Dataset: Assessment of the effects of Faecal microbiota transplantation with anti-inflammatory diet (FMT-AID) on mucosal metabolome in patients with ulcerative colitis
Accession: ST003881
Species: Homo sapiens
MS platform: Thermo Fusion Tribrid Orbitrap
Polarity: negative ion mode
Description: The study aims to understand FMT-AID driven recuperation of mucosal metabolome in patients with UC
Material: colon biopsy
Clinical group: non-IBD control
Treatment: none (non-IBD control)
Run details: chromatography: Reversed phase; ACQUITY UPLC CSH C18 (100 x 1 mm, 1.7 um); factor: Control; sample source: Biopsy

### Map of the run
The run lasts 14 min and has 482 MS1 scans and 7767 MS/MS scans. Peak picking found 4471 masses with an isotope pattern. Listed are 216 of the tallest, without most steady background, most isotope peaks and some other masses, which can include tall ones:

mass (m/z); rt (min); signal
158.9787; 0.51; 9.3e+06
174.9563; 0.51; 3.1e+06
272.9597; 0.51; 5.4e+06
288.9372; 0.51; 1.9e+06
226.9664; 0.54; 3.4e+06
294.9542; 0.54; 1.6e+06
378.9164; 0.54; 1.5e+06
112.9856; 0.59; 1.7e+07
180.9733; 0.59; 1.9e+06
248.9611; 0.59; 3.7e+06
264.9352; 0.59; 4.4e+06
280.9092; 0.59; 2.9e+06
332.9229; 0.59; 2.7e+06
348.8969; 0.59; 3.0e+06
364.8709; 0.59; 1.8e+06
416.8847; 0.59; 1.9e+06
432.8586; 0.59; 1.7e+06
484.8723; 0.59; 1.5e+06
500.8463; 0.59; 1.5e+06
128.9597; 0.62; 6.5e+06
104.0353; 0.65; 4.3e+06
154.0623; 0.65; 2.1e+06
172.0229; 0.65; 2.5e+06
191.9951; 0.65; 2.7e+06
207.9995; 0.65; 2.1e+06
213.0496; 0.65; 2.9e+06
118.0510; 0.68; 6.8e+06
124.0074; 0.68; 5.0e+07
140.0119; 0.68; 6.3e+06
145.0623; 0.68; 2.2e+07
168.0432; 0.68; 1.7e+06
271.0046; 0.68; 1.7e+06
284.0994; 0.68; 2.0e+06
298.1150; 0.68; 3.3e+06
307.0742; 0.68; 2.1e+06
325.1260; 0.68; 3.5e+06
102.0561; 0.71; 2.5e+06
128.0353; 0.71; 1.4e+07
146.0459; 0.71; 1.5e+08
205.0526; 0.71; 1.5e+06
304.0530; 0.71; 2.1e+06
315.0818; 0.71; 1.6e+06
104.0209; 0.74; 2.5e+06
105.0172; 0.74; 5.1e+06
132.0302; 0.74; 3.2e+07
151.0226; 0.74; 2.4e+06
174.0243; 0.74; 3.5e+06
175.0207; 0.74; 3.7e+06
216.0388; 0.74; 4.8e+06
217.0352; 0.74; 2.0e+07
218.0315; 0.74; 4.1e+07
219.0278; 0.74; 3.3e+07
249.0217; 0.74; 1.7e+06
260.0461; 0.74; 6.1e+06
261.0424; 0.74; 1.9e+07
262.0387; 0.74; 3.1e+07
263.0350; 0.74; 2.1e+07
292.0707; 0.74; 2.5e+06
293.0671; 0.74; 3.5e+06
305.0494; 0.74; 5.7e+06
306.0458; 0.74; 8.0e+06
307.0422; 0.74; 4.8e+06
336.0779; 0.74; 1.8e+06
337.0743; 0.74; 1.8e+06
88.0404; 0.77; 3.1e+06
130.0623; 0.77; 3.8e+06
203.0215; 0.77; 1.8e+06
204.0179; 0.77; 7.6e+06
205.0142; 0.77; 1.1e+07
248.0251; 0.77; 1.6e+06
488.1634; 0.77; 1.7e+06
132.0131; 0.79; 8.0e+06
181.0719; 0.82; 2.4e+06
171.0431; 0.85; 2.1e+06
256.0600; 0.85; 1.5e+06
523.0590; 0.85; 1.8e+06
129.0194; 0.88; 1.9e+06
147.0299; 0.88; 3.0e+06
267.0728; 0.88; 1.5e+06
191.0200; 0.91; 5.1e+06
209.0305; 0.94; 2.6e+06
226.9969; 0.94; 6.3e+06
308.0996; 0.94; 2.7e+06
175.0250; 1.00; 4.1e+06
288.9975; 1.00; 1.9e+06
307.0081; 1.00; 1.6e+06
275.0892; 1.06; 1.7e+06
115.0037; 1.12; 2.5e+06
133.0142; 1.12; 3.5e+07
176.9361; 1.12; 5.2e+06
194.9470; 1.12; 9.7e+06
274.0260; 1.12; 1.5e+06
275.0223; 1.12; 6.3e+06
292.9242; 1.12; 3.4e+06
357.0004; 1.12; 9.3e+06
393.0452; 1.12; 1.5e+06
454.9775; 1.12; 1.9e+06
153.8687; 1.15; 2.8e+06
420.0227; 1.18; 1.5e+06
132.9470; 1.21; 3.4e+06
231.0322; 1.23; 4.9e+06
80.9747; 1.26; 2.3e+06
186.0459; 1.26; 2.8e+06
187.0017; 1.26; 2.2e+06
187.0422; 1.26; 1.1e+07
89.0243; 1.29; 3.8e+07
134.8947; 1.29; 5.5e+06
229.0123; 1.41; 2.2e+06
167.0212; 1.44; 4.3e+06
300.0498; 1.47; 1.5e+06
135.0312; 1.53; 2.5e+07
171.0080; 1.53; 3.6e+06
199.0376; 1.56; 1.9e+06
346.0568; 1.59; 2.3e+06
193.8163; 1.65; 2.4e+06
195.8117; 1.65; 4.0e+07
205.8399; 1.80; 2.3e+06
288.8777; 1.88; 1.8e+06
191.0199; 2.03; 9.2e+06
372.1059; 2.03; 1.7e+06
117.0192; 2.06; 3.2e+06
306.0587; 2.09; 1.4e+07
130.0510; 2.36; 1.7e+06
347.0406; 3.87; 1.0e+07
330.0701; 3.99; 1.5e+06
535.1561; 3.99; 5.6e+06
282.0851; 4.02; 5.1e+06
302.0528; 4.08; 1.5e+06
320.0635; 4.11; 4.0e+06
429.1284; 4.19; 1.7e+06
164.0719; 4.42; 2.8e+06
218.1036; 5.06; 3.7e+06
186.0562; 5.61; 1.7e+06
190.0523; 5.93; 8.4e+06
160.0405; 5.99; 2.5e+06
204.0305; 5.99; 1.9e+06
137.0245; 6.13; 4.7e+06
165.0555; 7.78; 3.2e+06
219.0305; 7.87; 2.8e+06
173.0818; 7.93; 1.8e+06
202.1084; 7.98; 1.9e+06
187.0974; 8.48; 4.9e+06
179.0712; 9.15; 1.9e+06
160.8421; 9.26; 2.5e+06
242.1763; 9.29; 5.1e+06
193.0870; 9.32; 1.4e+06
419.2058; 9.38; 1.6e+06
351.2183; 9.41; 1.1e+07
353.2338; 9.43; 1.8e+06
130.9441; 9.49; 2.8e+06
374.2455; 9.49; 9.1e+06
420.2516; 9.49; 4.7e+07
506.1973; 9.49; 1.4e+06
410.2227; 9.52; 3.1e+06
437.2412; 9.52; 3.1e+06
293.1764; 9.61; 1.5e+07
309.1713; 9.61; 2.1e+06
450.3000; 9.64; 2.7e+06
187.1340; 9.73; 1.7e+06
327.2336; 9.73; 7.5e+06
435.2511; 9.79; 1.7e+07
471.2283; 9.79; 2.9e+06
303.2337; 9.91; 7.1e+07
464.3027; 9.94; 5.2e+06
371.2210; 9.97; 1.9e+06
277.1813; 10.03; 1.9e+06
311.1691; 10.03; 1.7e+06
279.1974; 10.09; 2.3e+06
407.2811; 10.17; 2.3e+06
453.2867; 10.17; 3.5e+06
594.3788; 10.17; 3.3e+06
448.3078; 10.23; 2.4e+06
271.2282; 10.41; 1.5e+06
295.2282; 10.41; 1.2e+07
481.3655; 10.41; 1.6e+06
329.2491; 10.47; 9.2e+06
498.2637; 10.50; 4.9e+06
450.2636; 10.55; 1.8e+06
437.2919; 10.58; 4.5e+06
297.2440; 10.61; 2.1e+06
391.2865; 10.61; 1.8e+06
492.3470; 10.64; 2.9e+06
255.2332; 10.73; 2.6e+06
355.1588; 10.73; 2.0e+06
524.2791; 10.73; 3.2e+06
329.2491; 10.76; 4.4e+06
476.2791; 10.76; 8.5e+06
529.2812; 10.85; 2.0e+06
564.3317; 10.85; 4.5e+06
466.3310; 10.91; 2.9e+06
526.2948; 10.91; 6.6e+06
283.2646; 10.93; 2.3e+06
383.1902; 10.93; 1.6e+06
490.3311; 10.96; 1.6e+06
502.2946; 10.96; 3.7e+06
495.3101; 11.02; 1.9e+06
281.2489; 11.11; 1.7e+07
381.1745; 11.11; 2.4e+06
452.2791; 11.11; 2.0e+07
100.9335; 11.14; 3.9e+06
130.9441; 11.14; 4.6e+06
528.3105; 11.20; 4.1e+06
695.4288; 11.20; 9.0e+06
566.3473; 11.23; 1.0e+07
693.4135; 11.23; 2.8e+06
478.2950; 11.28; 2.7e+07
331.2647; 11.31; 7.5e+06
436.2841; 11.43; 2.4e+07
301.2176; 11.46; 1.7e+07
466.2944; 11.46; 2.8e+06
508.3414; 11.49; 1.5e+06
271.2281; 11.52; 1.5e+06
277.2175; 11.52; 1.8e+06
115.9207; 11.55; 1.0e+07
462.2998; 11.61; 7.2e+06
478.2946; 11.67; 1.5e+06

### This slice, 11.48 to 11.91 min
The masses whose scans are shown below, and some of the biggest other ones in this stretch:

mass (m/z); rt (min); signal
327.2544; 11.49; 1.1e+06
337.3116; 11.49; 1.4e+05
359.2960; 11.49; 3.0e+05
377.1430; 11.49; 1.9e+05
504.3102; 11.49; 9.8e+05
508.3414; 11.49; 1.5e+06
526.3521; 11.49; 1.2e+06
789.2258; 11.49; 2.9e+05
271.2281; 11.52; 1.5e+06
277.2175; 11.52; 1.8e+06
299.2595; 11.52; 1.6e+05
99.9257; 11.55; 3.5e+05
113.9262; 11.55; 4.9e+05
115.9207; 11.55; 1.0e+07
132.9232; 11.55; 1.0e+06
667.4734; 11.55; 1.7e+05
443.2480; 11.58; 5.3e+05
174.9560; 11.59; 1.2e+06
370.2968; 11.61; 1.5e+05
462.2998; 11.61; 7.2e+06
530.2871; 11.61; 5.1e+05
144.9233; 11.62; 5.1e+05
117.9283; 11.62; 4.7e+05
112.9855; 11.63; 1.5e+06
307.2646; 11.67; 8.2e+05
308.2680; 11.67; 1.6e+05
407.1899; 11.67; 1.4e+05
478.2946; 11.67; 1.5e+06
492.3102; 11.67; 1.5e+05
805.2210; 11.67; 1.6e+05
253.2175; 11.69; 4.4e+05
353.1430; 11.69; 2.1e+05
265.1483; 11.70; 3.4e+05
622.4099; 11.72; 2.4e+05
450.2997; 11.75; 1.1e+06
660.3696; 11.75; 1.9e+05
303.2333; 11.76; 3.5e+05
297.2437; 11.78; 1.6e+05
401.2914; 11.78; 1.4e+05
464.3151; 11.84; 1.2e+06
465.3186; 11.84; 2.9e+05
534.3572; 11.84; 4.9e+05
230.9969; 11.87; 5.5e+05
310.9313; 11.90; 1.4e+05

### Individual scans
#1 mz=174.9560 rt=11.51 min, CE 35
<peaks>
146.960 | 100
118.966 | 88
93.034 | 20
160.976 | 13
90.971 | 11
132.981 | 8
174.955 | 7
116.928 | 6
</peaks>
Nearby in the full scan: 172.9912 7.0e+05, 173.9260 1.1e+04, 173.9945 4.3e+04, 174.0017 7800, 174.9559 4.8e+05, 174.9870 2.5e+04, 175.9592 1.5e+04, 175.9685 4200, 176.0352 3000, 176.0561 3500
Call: Probably not a sample metabolite as such: calcium adduct ion, CaC3H3O6-.

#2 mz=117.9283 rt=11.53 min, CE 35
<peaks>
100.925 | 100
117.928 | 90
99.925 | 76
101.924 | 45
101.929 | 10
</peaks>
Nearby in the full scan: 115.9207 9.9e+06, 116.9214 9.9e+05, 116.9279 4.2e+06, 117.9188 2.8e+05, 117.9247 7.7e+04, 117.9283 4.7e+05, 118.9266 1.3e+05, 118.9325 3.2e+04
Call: Likely inorganic or metal-containing ion. This scan alone may not settle the call.

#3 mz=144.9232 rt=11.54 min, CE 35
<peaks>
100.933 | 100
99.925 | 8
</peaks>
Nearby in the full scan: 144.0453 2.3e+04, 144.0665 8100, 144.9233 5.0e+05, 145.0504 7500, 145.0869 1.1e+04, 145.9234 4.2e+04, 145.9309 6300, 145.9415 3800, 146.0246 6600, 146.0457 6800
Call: Likely inorganic or metal-containing ion.

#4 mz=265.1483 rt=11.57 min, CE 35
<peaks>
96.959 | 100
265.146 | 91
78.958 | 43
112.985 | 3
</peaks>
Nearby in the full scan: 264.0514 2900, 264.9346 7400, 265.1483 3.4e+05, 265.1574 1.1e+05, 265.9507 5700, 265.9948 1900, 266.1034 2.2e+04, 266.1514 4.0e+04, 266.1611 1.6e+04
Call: Likely Dodecyl sulfate, CCCCCCCCCCCCOS(=O)(=O)O or a close isomer (C12H26O4S, [M-H]-). Likely class: Organic sulfuric acids and derivatives.

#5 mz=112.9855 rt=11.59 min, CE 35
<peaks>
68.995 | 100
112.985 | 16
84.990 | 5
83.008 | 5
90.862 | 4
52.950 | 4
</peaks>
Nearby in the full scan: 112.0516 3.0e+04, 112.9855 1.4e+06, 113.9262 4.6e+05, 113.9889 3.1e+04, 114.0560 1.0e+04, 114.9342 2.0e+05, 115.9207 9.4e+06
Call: C2F3O2-; most likely C2HF3O2 as [M-H]-. No structure assigned. This scan alone may not settle the call.
Structure candidates for C2HF3O2 [M-H]-, most likely first:
  Trifluoroacetic acid, O=C(O)C(F)(F)F, p=44%
  2,2-difluoro-2-hydroxyacetyl fluoride, O=C(F)C(O)(F)F, p=11%
  fluoro 2,2-difluoroacetate, O=C(OF)C(F)F, p=3%
  not listed, p=42%

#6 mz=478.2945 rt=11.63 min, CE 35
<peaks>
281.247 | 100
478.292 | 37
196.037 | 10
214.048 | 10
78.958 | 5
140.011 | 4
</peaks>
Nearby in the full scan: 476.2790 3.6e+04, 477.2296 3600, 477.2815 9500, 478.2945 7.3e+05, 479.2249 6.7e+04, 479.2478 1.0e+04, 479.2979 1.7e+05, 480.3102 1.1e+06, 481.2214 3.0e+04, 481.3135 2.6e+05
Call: LPE 18:1, C23H46NO7P, [M-H]-; lysophosphatidylethanolamine by its class-specific fragments. Double-bond position and branching are not determined.

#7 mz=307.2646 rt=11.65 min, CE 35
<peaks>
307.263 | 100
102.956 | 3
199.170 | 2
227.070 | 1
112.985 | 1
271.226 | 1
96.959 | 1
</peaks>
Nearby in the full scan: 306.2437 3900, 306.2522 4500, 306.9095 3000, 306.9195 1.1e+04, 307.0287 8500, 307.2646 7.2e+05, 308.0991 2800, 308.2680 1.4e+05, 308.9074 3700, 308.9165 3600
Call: Best ion formula, uncertain: C20H35O2-.

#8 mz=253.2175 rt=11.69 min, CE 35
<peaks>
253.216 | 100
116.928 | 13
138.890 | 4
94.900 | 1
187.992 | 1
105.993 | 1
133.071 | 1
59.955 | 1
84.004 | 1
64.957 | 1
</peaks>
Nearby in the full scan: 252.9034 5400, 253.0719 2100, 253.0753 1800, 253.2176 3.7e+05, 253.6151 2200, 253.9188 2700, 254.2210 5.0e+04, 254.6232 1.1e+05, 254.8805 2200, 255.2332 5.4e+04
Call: Best ion formula, uncertain: C16H29O2-.

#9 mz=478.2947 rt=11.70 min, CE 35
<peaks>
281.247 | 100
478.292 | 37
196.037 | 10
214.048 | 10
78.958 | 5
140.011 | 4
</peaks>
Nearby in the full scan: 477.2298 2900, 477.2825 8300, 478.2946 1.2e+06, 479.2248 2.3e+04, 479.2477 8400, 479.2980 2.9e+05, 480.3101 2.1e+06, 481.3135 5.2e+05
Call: Fragments: 281.247 C18H33O2-, 214.048 C5H13NO6P-, 196.037 C5H11NO5P-, 140.011 C2H7NO4P-, 78.958 O3P-. Fragments are those of a lysophosphatidylethanolamine. Mass fits LPE 18:1, C23H46NO7P, as [M-H]-.

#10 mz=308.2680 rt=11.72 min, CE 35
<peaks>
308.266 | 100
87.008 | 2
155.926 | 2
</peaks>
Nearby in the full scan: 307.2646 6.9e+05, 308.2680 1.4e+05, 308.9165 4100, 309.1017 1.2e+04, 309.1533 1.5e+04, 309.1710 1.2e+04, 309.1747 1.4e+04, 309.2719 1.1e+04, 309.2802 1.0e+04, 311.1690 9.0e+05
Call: Best ion formula, uncertain: C20H35O2-. The selected precursor is its M+1 isotope peak.

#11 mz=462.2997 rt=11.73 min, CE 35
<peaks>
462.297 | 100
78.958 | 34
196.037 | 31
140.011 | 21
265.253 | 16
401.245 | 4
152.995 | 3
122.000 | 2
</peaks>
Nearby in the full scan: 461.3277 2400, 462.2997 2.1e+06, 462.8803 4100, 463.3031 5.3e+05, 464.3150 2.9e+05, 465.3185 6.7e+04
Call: Ion formula C23H45NO6P-; adduct and structure open.

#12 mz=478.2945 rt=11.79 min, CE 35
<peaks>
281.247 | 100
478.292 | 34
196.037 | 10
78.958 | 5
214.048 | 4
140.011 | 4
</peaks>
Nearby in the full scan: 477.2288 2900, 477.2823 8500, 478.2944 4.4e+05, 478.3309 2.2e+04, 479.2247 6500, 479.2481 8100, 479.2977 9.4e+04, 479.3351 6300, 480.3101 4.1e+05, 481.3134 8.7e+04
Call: Peaks explained: 281.247 C18H33O2-, 214.048 C5H13NO6P-, 196.037 C5H11NO5P-, 140.011 C2H7NO4P-, 78.958 O3P-. Lipid: LPE 18:1 (C23H46NO7P, [M-H]-).

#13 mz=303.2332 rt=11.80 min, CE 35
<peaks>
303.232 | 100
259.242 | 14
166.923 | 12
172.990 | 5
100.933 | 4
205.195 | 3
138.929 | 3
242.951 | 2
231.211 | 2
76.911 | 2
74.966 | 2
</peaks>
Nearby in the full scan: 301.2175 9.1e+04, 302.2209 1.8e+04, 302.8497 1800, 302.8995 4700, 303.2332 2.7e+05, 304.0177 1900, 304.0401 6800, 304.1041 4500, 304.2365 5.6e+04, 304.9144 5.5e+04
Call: Ion formula C20H31O2-; adduct and structure open.

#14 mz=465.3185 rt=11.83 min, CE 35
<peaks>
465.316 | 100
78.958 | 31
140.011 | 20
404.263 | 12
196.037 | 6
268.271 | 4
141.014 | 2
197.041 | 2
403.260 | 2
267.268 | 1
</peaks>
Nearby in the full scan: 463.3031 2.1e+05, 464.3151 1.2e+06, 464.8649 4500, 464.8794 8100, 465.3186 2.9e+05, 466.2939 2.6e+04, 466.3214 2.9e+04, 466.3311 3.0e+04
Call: Probably LPE O-18:1, C23H48NO6P, as [M-H]-. The selected precursor is its M+1 isotope peak.

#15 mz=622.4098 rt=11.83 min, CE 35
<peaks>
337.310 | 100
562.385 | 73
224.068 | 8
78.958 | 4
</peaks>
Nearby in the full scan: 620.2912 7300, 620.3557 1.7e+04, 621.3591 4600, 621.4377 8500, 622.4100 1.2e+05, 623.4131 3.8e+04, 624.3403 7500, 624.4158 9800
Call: Lipid: LPC 22:1 (C30H60NO7P, [M+HCOO]-). The chain is known only by its carbons and double bonds.

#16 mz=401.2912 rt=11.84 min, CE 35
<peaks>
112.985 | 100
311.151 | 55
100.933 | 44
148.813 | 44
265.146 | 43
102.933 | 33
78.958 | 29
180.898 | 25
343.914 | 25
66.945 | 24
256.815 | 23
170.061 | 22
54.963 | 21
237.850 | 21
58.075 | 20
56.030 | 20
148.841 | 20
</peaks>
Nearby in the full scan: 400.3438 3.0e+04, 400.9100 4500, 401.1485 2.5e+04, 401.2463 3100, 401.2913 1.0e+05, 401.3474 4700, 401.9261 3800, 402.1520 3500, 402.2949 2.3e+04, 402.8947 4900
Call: Best ion formula, uncertain: C22H41O6-. Some main peaks are unassigned, so the spectrum may be mixed.

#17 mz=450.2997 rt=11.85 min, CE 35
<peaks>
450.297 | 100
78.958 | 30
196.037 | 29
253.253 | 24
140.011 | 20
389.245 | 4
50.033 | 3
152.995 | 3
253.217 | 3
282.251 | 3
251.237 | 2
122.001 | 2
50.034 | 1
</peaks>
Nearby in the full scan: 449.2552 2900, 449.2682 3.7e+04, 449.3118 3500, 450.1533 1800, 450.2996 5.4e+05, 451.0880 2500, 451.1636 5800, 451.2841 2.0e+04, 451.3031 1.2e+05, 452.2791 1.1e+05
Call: Ion formula C22H45NO6P-; adduct and structure open. Likely class: Glycerophospholipids.

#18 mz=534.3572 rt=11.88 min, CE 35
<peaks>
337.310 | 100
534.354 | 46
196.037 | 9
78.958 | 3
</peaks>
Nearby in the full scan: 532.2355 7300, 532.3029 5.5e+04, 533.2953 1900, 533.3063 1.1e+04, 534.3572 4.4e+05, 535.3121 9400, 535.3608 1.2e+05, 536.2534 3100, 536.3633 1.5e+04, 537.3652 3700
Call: Peaks explained: 337.310 C22H41O2-, 196.037 C5H11NO5P-. Fragments are those of a lysophosphatidylethanolamine. Mass fits LPE 22:1, C27H54NO7P, as [M-H]-.

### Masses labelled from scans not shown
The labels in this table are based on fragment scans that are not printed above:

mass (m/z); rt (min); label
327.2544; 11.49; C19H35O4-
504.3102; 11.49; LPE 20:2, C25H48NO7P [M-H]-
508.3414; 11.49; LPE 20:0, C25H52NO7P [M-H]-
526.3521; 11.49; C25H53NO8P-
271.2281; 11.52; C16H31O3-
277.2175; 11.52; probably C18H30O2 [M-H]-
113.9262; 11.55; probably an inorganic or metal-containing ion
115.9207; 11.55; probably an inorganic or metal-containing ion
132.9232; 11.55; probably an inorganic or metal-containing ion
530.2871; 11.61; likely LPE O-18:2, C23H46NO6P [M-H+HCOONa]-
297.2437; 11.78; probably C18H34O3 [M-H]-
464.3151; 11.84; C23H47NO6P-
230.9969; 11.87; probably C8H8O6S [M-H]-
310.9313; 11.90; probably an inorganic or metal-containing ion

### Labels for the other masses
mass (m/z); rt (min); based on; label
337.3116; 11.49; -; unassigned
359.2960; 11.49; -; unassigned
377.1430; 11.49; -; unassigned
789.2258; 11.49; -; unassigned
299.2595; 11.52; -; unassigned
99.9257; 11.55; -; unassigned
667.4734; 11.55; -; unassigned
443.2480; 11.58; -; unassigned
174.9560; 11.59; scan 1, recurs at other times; probably a calcium adduct ion (perhaps background, or a peak's tail)
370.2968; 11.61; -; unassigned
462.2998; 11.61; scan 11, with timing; probably [M-H]- of the molecule that gives 530.2871 (likely LPE O-18:2)
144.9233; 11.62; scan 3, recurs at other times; probably an inorganic or metal-containing ion (perhaps background, or a peak's tail)
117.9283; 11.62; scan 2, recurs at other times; probably an inorganic or metal-containing ion (perhaps background, or a peak's tail)
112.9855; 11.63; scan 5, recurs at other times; probably C2HF3O2 [M-H]- (perhaps background, or a peak's tail)
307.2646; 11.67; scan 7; tentatively C20H35O2-
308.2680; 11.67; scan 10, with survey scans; probably an isotope peak of 307.2646
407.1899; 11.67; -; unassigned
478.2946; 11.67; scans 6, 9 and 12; LPE 18:1, C23H46NO7P [M-H]-
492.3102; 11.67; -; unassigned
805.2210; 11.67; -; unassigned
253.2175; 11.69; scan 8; tentatively C16H29O2-
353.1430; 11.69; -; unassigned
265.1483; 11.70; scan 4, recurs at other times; likely Dodecyl sulfate or an isomer, C12H26O4S [M-H]-, usually a lab contaminant (perhaps background, or a peak's tail)
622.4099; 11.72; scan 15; LPC 22:1, C30H60NO7P [M+HCOO]-
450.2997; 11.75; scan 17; C22H45NO6P-
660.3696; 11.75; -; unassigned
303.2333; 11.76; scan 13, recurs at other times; probably C20H31O2- (perhaps background, or a peak's tail)
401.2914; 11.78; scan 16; tentatively C22H41O6- (the spectrum may be mixed)
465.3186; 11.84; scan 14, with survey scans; probably an isotope peak of 464.3151
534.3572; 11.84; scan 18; LPE 22:1, C27H54NO7P [M-H]-

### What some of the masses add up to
- At 11.61 min, 2 masses probably come from one molecule, likely LPE O-18:2 (C23H46NO6P): 530.2871 [M-H+HCOONa]- and 462.2998 [M-H]-.